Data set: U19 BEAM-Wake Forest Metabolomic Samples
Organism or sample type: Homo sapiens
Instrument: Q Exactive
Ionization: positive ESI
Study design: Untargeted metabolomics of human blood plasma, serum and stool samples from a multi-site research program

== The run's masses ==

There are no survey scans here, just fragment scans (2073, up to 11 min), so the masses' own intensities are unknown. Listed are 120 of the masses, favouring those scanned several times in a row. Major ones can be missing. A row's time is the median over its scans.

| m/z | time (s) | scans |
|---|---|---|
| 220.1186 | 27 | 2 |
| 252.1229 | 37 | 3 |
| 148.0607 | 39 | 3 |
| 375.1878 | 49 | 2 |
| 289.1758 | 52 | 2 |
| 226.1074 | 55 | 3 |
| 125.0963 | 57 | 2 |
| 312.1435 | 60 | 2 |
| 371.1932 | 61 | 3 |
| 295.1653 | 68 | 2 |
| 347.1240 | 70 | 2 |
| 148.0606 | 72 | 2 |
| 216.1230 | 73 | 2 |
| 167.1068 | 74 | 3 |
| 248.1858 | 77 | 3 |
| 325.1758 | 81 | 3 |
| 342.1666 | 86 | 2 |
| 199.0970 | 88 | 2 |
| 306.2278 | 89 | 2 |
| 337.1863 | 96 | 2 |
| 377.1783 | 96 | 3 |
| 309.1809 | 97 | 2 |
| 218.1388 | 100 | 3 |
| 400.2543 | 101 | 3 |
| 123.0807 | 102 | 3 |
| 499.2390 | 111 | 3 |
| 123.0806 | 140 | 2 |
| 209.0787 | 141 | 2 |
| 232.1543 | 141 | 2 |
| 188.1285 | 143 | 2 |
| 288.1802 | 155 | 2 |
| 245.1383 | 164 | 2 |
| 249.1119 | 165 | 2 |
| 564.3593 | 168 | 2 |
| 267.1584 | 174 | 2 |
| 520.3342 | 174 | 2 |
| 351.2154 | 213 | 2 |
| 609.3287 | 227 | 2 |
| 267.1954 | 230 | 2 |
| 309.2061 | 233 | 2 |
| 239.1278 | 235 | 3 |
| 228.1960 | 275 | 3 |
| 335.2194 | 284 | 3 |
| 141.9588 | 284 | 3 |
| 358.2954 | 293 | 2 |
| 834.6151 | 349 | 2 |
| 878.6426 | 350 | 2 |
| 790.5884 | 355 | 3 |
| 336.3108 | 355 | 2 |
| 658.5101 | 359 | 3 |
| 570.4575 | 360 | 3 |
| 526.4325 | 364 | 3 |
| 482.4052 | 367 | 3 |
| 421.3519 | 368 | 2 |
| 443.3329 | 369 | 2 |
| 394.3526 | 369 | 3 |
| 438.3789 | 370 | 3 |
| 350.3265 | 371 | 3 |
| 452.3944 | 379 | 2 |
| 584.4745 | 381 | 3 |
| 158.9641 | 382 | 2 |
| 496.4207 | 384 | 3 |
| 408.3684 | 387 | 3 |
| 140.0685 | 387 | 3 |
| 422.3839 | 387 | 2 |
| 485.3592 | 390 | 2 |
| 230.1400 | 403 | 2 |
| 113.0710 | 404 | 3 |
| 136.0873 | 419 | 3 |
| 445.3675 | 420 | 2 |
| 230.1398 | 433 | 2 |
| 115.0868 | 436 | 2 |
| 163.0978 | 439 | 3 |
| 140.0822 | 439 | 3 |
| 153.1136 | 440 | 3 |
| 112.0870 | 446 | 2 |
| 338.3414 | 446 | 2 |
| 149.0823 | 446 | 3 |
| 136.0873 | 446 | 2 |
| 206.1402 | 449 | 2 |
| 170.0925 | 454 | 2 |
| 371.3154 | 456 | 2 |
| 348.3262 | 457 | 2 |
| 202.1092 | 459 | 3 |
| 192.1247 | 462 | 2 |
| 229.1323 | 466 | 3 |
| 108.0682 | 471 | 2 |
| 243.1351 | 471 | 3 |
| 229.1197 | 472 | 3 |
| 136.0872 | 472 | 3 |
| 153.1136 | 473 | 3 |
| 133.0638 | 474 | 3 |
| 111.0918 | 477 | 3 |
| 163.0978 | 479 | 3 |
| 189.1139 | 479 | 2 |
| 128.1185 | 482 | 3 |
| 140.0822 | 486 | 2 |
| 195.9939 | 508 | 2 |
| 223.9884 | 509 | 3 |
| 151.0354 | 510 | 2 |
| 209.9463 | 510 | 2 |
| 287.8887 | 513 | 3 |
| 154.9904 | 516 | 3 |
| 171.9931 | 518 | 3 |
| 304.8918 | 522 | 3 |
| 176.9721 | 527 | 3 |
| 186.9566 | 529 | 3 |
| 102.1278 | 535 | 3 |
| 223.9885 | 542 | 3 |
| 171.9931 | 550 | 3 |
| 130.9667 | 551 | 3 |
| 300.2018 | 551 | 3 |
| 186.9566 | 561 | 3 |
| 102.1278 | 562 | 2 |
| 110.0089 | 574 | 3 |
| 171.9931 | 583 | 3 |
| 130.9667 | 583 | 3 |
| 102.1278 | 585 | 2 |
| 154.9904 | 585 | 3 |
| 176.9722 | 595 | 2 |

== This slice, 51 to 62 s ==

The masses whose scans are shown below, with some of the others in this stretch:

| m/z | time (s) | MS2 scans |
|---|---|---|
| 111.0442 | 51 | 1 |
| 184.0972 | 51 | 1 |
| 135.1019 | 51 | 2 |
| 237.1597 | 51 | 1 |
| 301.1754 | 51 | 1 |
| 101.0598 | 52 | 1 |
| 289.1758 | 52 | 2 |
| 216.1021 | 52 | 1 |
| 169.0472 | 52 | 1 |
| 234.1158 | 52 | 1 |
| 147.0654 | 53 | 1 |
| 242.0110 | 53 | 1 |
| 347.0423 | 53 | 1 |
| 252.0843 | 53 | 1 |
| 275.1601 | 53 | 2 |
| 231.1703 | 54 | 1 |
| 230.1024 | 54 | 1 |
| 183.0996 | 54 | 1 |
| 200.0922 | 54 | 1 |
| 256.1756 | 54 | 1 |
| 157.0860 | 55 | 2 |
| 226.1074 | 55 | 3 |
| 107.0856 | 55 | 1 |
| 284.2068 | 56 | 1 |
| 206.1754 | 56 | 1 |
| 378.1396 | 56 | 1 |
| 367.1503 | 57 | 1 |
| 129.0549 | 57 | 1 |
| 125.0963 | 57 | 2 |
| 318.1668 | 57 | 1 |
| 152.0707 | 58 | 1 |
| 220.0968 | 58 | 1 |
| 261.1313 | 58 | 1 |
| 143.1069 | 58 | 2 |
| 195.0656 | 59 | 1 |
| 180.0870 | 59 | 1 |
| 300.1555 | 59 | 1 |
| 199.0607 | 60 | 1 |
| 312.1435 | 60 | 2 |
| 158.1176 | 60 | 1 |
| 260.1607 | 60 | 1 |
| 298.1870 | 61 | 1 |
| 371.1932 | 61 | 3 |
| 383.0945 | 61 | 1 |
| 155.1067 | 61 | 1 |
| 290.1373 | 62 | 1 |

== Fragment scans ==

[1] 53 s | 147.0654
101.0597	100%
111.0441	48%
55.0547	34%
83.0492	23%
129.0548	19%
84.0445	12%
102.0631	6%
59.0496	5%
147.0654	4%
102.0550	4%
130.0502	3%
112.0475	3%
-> C6H10O4, seen as [M+H]+. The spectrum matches adipic acid, O=C(O)CCCCC(=O)O (MSI level 2). (Lipids and lipid-like molecules > Fatty Acyls).
Assigned peaks: 147.0654 C6H11O4+ (precursor); 129.0548 C6H9O3+ loss of H2O; 111.0441 C6H7O2+ loss of 2 H2O; 101.0597 C5H9O2+ loss of CH2O2; 83.0492 C5H7O+ loss of CH2O2 + H2O; 59.0496 C3H7O+ loss of C3H4O3; 55.0547 C4H7+ loss of C2H4O4

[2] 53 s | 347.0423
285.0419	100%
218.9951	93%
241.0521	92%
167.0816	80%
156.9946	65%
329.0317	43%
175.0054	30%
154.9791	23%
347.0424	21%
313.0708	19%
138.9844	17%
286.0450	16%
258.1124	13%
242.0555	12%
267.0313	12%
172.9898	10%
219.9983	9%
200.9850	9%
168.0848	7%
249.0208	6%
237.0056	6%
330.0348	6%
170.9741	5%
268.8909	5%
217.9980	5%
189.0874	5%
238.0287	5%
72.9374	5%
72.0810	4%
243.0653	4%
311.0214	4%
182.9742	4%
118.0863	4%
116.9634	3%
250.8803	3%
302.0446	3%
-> Likely metal adduct ion.

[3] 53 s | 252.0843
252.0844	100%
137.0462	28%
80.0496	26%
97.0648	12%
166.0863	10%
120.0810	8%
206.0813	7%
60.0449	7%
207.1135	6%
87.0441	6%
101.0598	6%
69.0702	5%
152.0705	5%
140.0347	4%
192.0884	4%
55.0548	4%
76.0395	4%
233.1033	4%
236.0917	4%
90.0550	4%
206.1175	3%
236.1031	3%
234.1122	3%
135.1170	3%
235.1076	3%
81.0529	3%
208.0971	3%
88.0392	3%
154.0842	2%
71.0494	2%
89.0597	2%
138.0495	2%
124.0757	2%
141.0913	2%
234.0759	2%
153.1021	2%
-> Ion formula C10H15NNaO5+; adduct and structure open. Class: Carboxylic acids and derivatives. This ion alone may not settle the call.
Assigned peaks: 252.0844 C10H15NNaO5+ (precursor); 166.0863 C9H12NO2+ loss of CH3NaO3; 154.0842 C6H13NNaO2+ loss of C4H2O3; 152.0705 C8H10NO2+ loss of C2H5NaO3; 141.0913 C8H13O2+ loss of C2H2NNaO3; 140.0347 C6H6NO3+ loss of C4H9NaO2; 124.0757 C7H10NO+ loss of C3H5NaO4; 120.0810 C8H10N+ loss of C2H5NaO5; 101.0598 C5H9O2+ loss of C5H6NNaO3; 97.0648 C6H9O+ loss of C4H6NNaO4; 90.0550 C3H8NO2+ loss of C7H7NaO3; 89.0597 C4H9O2+ loss of C6H6NNaO3; 88.0392 C3H6NO2+ loss of C7H9NaO3; 87.0441 C4H7O2+ loss of C6H8NNaO3; 80.0496 C5H6N+ loss of C5H9NaO5; 76.0395 C2H6NO2+ loss of C8H9NaO3; 71.0494 C4H7O+ loss of C6H8NNaO4; 69.0702 C5H9+ loss of C5H6NNaO5; 60.0449 C2H6NO+ loss of C8H9NaO4; 55.0548 C4H7+ loss of C6H8NNaO5

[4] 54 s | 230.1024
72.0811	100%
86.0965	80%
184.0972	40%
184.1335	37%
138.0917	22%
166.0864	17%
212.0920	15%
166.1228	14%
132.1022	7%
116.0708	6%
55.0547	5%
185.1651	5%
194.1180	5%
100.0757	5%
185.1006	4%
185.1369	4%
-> Ion formula C10H16NO5+; adduct and structure open. Class: Carboxylic acids and derivatives.
Assigned peaks: 212.0920 C10H14NO4+ loss of H2O; 184.0972 C9H14NO3+ loss of CH2O2; 166.0864 C9H12NO2+ loss of CH2O2 + H2O; 138.0917 C8H12NO+ loss of C2H4O4; 132.1022 C6H14NO2+ loss of C4H2O3; 116.0708 C5H10NO2+ loss of C5H6O3; 100.0757 C5H10NO+ loss of C5H6O4; 86.0965 C5H12N+ loss of C5H4O5; 72.0811 C4H10N+ loss of C6H6O5; 55.0547 C4H7+ loss of C6H9NO5

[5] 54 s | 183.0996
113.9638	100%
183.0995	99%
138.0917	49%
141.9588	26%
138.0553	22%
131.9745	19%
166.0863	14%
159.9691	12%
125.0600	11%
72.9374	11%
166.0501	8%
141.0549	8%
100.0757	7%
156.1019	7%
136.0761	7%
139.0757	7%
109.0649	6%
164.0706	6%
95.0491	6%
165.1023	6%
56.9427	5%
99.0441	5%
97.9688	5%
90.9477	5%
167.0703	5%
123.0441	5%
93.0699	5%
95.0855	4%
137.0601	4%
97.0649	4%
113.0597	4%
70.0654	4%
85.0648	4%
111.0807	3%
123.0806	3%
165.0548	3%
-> Best ion formula, uncertain: C6H11N6O+. This scan alone may not settle the call. Some main peaks are unassigned, so the spectrum may be mixed.

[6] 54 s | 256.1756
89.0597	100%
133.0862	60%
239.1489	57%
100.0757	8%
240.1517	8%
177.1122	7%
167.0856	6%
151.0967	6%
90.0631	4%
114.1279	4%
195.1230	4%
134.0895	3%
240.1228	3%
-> [M+NH4]+ of C10H22O6, probably pentaethylene glycol, OCCOCCOCCOCCOCCO. Class: Organooxygen compounds.
Chance of each structure for C10H22O6 [M+NH4]+: pentaethylene glycol, OCCOCCOCCOCCOCCO, p=89%; not listed, p=11%
Assigned peaks: 239.1489 C10H23O6+ loss of NH3; 177.1122 C8H17O4+ (*CCOCCOCCOCCO); 151.0967 C6H15O4+ (*OCCOCCOCCO); 133.0862 C6H13O3+ (*CCOCCOCCO); 89.0597 C4H9O2+ (*CCOCCO)

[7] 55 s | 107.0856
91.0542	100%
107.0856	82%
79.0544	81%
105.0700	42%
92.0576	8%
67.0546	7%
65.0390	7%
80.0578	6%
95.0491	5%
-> Ion formula C8H11+; adduct and structure open. May be an in-source fragment.
Assigned peaks: 107.0856 C8H11+ (precursor); 91.0542 C7H7+ loss of CH4; 79.0544 C6H7+ loss of C2H4; 67.0546 C5H7+ loss of C3H4; 65.0390 C5H5+ loss of C3H6

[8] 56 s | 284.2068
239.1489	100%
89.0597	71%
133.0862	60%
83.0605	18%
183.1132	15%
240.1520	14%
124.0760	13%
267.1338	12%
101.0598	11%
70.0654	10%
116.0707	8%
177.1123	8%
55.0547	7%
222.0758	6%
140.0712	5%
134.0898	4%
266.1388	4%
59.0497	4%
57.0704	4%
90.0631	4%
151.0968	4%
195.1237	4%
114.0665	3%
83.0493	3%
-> Likely formula C12H26O6 ([M+NH4]+, ion C12H30NO6+). Class: Organooxygen compounds. This scan alone may not settle the call.
Chance of each structure for C12H26O6 [M+NH4]+: 3,6,9,12,15-Pentaoxaheptadecan-1-ol, CCOCCOCCOCCOCCOCCO, p=49%; not listed, p=51%
Assigned peaks: 239.1489 C10H23O6+ loss of C2H7N; 133.0862 C6H13O3+; 101.0598 C5H9O2+; 89.0597 C4H9O2+; 59.0497 C3H7O+; 57.0704 C4H9+; 55.0547 C4H7+

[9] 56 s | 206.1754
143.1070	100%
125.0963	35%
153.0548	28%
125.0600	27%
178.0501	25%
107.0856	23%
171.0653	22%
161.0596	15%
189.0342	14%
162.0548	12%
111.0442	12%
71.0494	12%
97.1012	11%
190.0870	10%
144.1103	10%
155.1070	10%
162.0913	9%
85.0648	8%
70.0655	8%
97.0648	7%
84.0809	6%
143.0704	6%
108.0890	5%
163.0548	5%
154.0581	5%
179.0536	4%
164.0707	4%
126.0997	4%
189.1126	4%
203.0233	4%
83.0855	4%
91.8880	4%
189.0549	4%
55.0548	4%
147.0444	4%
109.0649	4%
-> Likely formula C10H20O3 ([M+NH4]+, ion C10H24NO3+).
Assigned peaks: 143.1070 C8H15O2+; 125.0963 C8H13O+; 107.0856 C8H11+; 97.1012 C7H13+; 97.0648 C6H9O+; 85.0648 C5H9O+; 71.0494 C4H7O+

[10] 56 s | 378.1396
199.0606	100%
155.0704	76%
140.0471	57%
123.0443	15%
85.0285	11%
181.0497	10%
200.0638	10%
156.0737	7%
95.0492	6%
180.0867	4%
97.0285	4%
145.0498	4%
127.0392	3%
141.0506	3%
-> [M+NH4]+ of C15H20O10: Glucosyringic acid, COc1cc(C(=O)O)cc(OC)c1OC1OC(CO)C(O)C(O)C1O, or an isomer much like it. Class: Tannins.
Chance of each structure for C15H20O10 [M+NH4]+: Glucosyringic acid, COc1cc(C(=O)O)cc(OC)c1OC1OC(CO)C(O)C(O)C1O, p=40%; Benzoic acid + 1O, 2MeO, O-Hex, COc1cc(C(=O)OC2OC(CO)C(O)C(O)C2O)cc(OC)c1O, p=12%; not listed, p=48%
Assigned peaks: 199.0606 C9H11O5+ loss of C6H13NO5; 181.0497 C9H9O4+ loss of C6H15NO6; 180.0867 C6H14NO5+ loss of C9H10O5; 155.0704 C8H11O3+; 140.0471 C7H8O3+•; 123.0443 C7H7O2+; 95.0492 C6H7O+; 85.0285 C4H5O2+

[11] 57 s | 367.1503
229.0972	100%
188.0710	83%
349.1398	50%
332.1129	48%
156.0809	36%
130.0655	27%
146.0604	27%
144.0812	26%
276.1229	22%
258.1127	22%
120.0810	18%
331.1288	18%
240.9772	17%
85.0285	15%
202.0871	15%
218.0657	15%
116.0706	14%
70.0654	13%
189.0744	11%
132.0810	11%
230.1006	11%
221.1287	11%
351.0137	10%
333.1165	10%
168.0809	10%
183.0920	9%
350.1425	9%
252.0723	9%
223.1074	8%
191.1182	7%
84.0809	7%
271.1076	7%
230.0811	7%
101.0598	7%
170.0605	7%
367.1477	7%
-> Likely formula C17H22N2O7 ([M+H]+, ion C17H23N2O7+).
Chance of each structure for C17H22N2O7 [M+H]+: 1-beta-D-Glucopyranosyl-L-tryptophan, NC(Cc1cn(C2OC(CO)C(O)C(O)C2O)c2ccccc12)C(=O)O, p=9%; Tryptophan 2-C-mannoside, NC(Cc1c(C2OC(CO)C(O)C(O)C2O)[nH]c2ccccc12)C(=O)O, p=6%; not listed, p=85%
Assigned peaks: 367.1477 C17H23N2O7+ (precursor); 349.1398 C17H21N2O6+ loss of H2O; 332.1129 C17H18NO6+ loss of H2O + NH3; 331.1288 C17H19N2O5+ loss of 2 H2O; 276.1229 C15H18NO4+ loss of C2H5NO3; 271.1076 C15H15N2O3+; 258.1127 C15H16NO3+ loss of C2H7NO4; 230.0811 C13H12NO3+ loss of C4H11NO4; 229.0972 C13H13N2O2+ loss of C4H10O5; 223.1074 C11H15N2O3+ loss of C6H8O4; 221.1287 C12H17N2O2+ loss of C5H6O5; 218.0657 C8H12NO6+ loss of C9H11NO; 202.0871 C12H12NO2+ loss of C5H11NO5; 191.1182 C11H15N2O+ loss of C6H8O6; 188.0710 C11H10NO2+ loss of C6H13NO5; 183.0920 C12H11N2+ loss of C5H12O7; 170.0605 C11H8NO+ loss of C6H15NO6; 168.0809 C12H10N+ loss of C5H13NO7; 156.0809 C11H10N+; 146.0604 C9H8NO+; 144.0812 C10H10N+; 132.0810 C9H10N+; 130.0655 C9H8N+; 120.0810 C8H10N+; 116.0706 C5H10NO2+; 101.0598 C5H9O2+; 85.0285 C4H5O2+; 84.0809 C5H10N+; 70.0654 C4H8N+

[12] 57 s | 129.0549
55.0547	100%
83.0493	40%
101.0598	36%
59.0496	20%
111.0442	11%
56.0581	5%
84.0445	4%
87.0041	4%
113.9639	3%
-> Appears at about the same time as scan 1, and the two masses fit one molecule, C6H10O4, as [M+H]+ there and [M+H-H2O]+ here. The ion is then C6H9O3+.
Chance of each structure for C6H8O3 [M+H]+: Oxepane-2,7-dione, O=C1CCCCC(=O)O1, p=14%; not listed, p=86%
Assigned peaks: 111.0442 C6H7O2+ loss of H2O; 101.0598 C5H9O2+ loss of CO; 83.0493 C5H7O+ loss of CH2O2; 59.0496 C3H7O+ loss of C3H2O2; 55.0547 C4H7+ loss of C2H2O3

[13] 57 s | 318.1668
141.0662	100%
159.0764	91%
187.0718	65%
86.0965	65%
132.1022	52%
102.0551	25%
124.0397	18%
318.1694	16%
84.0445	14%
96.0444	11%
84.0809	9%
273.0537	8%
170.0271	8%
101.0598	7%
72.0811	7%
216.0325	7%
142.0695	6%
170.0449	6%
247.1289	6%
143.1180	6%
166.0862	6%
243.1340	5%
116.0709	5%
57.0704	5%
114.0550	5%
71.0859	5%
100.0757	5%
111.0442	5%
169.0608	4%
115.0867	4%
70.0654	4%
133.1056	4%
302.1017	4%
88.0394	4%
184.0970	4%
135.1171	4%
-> [M+H]+ of C13H23N3O6; a weak lead is Gly-Glu-Leu, CC(C)CC(NC(=O)C(CCC(=O)O)NC(=O)CN)C(=O)O or something close to it. Class: Carboxylic acids and derivatives.
Chance of each structure for C13H23N3O6 [M+H]+: Gly-Glu-Leu, CC(C)CC(NC(=O)C(CCC(=O)O)NC(=O)CN)C(=O)O, p=33%; Gly-Glu-Ile, CCC(C)C(NC(=O)C(CCC(=O)O)NC(=O)CN)C(=O)O, p=9%; not listed, p=58%
Assigned peaks: 318.1694 C13H24N3O6+ (precursor); 247.1289 C10H19N2O5+ loss of C3H5NO; 243.1340 C11H19N2O4+ loss of C2H5NO2; 187.0718 C7H11N2O4+ loss of C6H13NO2; 184.0970 C9H14NO3+ loss of C4H10N2O3; 170.0449 C7H8NO4+ loss of C6H16N2O2; 169.0608 C7H9N2O3+ loss of C6H15NO3; 166.0862 C9H12NO2+ loss of C4H12N2O4; 159.0764 C6H11N2O3+ loss of C7H13NO3; 143.1180 C7H15N2O+ loss of C6H9NO5; 141.0662 C6H9N2O2+ loss of C7H15NO4; 132.1022 C6H14NO2+ loss of C7H10N2O4; 124.0397 C6H6NO2+ loss of C7H18N2O4; 116.0709 C5H10NO2+; 115.0867 C5H11N2O+; 114.0550 C5H8NO2+; 111.0442 C6H7O2+; 102.0551 C4H8NO2+; 101.0598 C5H9O2+; 100.0757 C5H10NO+; 96.0444 C5H6NO+; 88.0394 C3H6NO2+; 86.0965 C5H12N+; 84.0809 C5H10N+; 84.0445 C4H6NO+; 72.0811 C4H10N+; 71.0859 C5H11+; 70.0654 C4H8N+; 57.0704 C4H9+

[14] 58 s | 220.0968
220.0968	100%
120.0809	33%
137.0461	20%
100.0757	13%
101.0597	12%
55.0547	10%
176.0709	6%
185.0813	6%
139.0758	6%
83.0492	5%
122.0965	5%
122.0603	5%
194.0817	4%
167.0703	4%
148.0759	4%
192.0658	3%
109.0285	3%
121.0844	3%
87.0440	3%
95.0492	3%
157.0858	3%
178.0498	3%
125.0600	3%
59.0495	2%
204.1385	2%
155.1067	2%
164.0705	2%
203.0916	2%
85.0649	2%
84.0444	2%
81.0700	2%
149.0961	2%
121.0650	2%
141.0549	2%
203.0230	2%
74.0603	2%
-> Ion formula C12H14NO3+; adduct and structure open.
Assigned peaks: 220.0968 C12H14NO3+ (precursor); 194.0817 C10H12NO3+ loss of C2H2; 192.0658 C10H10NO3+ loss of C2H4; 178.0498 C9H8NO3+ loss of C3H6; 176.0709 C10H10NO2+ loss of C2H4O; 167.0703 C9H11O3+ loss of C3H3N; 164.0705 C9H10NO2+ loss of C3H4O; 149.0961 C10H13O+ loss of C2HNO2; 148.0759 C9H10NO+ loss of C3H4O2; 141.0549 C7H9O3+ loss of C5H5N; 139.0758 C8H11O2+ loss of C4H3NO; 125.0600 C7H9O2+ loss of C5H5NO; 122.0965 C8H12N+ loss of C4H2O3; 122.0603 C7H8NO+ loss of C5H6O2; 121.0650 C8H9O+ loss of C4H5NO2; 120.0809 C8H10N+ loss of C4H4O3; 109.0285 C6H5O2+ loss of C6H9NO; 101.0597 C5H9O2+ loss of C7H5NO; 100.0757 C5H10NO+ loss of C7H4O2; 95.0492 C6H7O+ loss of C6H7NO2; 87.0440 C4H7O2+ loss of C8H7NO; 85.0649 C5H9O+ loss of C7H5NO2; 84.0444 C4H6NO+ loss of C8H8O2; 83.0492 C5H7O+ loss of C7H7NO2; 81.0700 C6H9+ loss of C6H5NO3; 74.0603 C3H8NO+ loss of C9H6O2; 59.0495 C3H7O+ loss of C9H7NO2; 55.0547 C4H7+ loss of C8H7NO3

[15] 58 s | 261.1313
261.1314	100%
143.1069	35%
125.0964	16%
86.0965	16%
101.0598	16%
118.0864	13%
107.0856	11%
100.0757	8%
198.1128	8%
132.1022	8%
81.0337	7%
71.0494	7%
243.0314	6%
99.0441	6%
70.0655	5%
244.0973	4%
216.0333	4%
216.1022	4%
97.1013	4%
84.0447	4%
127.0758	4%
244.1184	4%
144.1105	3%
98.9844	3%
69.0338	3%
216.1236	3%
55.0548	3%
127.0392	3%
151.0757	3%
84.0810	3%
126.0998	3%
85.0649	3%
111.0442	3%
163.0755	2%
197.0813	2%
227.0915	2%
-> Appears at about the same time as scan 6, and together they fit one molecule, C10H22O6, as [M+NH4]+ there and [M+Na]+ here. From this scan alone: Fragments with one fitting formula: 132.1022 C6H14NO2+, 125.0964 C8H13O+, 118.0864 C5H12NO2+, 107.0856 C8H11+, 100.0757 C5H10NO+, 99.0441 C5H7O2+, 97.1013 C7H13+, 86.0965 C5H12N+, 85.0649 C5H9O+, 84.0810 C5H10N+, 84.0447 C4H6NO+, 81.0337 C5H5O+, 71.0494 C4H7O+, 70.0655 C4H8N+, 69.0338 C4H5O+, 55.0548 C4H7+. Often a marker: 86.0965 (leucine or isoleucine immonium); isomers are possible. No confident formula. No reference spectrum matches.

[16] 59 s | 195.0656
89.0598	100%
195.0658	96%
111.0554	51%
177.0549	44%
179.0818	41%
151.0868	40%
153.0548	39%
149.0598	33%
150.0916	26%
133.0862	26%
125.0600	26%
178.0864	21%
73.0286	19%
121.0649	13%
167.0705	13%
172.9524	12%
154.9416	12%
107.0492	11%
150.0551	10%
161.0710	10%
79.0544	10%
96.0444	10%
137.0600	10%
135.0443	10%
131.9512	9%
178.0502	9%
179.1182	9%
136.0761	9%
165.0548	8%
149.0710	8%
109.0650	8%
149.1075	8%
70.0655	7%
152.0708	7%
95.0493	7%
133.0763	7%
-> Likely formula C10H10O4 ([M+H]+, ion C10H11O4+).

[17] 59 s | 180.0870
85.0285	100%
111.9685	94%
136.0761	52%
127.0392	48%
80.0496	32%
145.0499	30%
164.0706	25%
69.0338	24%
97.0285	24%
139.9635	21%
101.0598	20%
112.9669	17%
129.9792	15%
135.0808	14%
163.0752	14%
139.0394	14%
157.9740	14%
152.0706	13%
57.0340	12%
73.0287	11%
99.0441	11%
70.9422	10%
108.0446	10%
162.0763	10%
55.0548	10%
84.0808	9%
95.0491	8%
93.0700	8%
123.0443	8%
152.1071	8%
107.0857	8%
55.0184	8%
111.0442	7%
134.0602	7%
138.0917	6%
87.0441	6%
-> Ion formula C6H14NO5+; adduct and structure open.
Assigned peaks: 162.0763 C6H12NO4+ loss of H2O; 145.0499 C6H9O4+ loss of H2O + NH3; 127.0392 C6H7O3+ loss of 2 H2O + NH3; 101.0598 C5H9O2+ loss of CH5NO3; 99.0441 C5H7O2+; 97.0285 C5H5O2+; 87.0441 C4H7O2+ loss of C2H7NO3; 85.0285 C4H5O2+; 73.0287 C3H5O2+ loss of C3H9NO3; 69.0338 C4H5O+; 57.0340 C3H5O+ loss of C3H9NO4; 55.0548 C4H7+ loss of C2H7NO5; 55.0184 C3H3O+

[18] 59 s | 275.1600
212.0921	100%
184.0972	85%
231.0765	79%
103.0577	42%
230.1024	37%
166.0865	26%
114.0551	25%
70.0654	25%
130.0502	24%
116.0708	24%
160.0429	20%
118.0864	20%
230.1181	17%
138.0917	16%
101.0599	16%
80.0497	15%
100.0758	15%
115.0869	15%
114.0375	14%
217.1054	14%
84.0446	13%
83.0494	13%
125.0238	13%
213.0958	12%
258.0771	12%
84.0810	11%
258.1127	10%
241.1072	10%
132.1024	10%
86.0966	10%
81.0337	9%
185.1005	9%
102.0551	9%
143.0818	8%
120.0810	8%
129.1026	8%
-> Best ion formula, uncertain: C12H23N2O5+.
Assigned peaks: 230.1024 C10H16NO5+ loss of C2H7N; 212.0921 C10H14NO4+; 184.0972 C9H14NO3+ loss of C3H9NO2; 166.0865 C9H12NO2+; 143.0818 C6H11N2O2+ loss of C6H12O3; 138.0917 C8H12NO+ loss of C4H11NO4; 132.1024 C6H14NO2+ loss of C6H9NO3; 130.0502 C5H8NO3+ loss of C7H15NO2; 129.1026 C6H13N2O+ loss of C6H10O4; 125.0238 C6H5O3+; 120.0810 C8H10N+; 118.0864 C5H12NO2+ loss of C7H11NO3; 116.0708 C5H10NO2+ loss of C7H13NO3; 115.0869 C5H11N2O+ loss of C7H12O4; 114.0551 C5H8NO2+ loss of C7H15NO3; 102.0551 C4H8NO2+ loss of C8H15NO3; 101.0599 C5H9O2+ loss of C7H14N2O3; 100.0758 C5H10NO+ loss of C7H13NO4; 86.0966 C5H12N+ loss of C7H11NO5; 84.0810 C5H10N+ loss of C7H13NO5; 84.0446 C4H6NO+ loss of C8H17NO4; 83.0494 C5H7O+ loss of C7H16N2O4; 81.0337 C5H5O+ loss of C7H18N2O4; 80.0497 C5H6N+ loss of C7H17NO5; 70.0654 C4H8N+

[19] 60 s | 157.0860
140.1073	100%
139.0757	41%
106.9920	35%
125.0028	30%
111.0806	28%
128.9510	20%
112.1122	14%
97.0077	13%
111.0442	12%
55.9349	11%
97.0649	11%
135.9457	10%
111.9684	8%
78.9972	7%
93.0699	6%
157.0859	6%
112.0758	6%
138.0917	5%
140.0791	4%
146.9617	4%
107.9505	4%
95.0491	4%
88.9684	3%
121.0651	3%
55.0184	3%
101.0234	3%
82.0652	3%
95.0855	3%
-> Likely formula C8H12O3 ([M+H]+, ion C8H13O3+). Some main peaks are unassigned, so the spectrum may be mixed.

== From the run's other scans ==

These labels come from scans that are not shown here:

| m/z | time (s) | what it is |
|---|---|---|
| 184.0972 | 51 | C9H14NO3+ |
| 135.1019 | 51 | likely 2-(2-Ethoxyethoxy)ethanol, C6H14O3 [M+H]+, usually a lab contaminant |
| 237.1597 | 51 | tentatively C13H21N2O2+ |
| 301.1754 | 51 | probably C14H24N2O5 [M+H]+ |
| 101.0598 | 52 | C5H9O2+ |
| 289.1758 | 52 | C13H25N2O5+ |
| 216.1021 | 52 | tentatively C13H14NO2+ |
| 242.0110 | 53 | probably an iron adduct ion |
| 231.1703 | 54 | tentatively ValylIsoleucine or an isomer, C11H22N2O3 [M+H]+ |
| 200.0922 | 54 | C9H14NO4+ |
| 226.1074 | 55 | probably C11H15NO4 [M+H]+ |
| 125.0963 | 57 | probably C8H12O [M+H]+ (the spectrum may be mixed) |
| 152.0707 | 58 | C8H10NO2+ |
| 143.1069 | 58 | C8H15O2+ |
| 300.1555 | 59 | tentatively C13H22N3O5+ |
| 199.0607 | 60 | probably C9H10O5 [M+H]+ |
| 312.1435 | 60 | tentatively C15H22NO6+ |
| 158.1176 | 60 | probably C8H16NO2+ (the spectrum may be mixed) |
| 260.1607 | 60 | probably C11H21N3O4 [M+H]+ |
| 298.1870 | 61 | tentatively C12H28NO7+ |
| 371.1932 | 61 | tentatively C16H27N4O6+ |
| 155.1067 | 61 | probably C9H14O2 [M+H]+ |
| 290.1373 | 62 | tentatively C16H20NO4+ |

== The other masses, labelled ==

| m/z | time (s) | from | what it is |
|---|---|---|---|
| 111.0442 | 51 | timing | probably [M+H-2H2O]+ of the molecule that gives 147.0654 (putatively adipic acid) |
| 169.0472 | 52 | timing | probably [M+Na]+ of the molecule that gives 147.0654 (putatively adipic acid) |
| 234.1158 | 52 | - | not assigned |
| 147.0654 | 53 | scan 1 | putatively adipic acid, C6H10O4 [M+H]+ |
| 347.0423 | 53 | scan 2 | probably a metal adduct ion |
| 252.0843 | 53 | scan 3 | probably C10H15NNaO5+ |
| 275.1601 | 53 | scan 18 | tentatively C12H23N2O5+ |
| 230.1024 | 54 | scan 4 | C10H16NO5+ |
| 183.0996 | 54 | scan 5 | tentatively C6H11N6O+ (the spectrum may be mixed) |
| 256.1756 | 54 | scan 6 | likely pentaethylene glycol, C10H22O6 [M+NH4]+, usually a lab contaminant |
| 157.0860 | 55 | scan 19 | probably C8H12O3 [M+H]+ (the spectrum may be mixed) |
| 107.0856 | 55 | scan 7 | C8H11+ |
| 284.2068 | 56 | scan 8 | probably C12H26O6 [M+NH4]+ |
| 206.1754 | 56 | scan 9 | probably C10H20O3 [M+NH4]+ |
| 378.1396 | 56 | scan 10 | Glucosyringic acid or an isomer, C15H20O10 [M+NH4]+ |
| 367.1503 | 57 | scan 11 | probably C17H22N2O7 [M+H]+ |
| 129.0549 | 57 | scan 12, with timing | probably [M+H-H2O]+ of the molecule that gives 147.0654 (putatively adipic acid) |
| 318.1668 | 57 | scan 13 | tentatively Gly-Glu-Leu or an isomer, C13H23N3O6 [M+H]+ |
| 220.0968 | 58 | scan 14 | C12H14NO3+ |
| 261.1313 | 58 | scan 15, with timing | probably [M+Na]+ of the molecule that gives 256.1756 (likely pentaethylene glycol), usually a lab contaminant |
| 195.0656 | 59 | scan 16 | probably C10H10O4 [M+H]+ |
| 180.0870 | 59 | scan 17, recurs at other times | C6H14NO5+ (perhaps background, or a peak's tail) |
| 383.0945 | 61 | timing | probably [M+Na]+ of the molecule that gives 378.1396 (Glucosyringic acid or an isomer) |

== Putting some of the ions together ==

- At 53 s, 4 masses probably come from one molecule, putatively adipic acid (C6H10O4): 147.0654 [M+H]+, 169.0472 [M+Na]+, 129.0549 [M+H-H2O]+ and 111.0442 [M+H-2H2O]+.
- At 54 s, 2 masses probably come from one molecule, likely pentaethylene glycol (C10H22O6), usually a lab contaminant: 256.1756 [M+NH4]+ and 261.1313 [M+Na]+.
- At 56 s, 2 masses probably come from one molecule, Glucosyringic acid or an isomer (C15H20O10): 378.1396 [M+NH4]+ and 383.0945 [M+Na]+.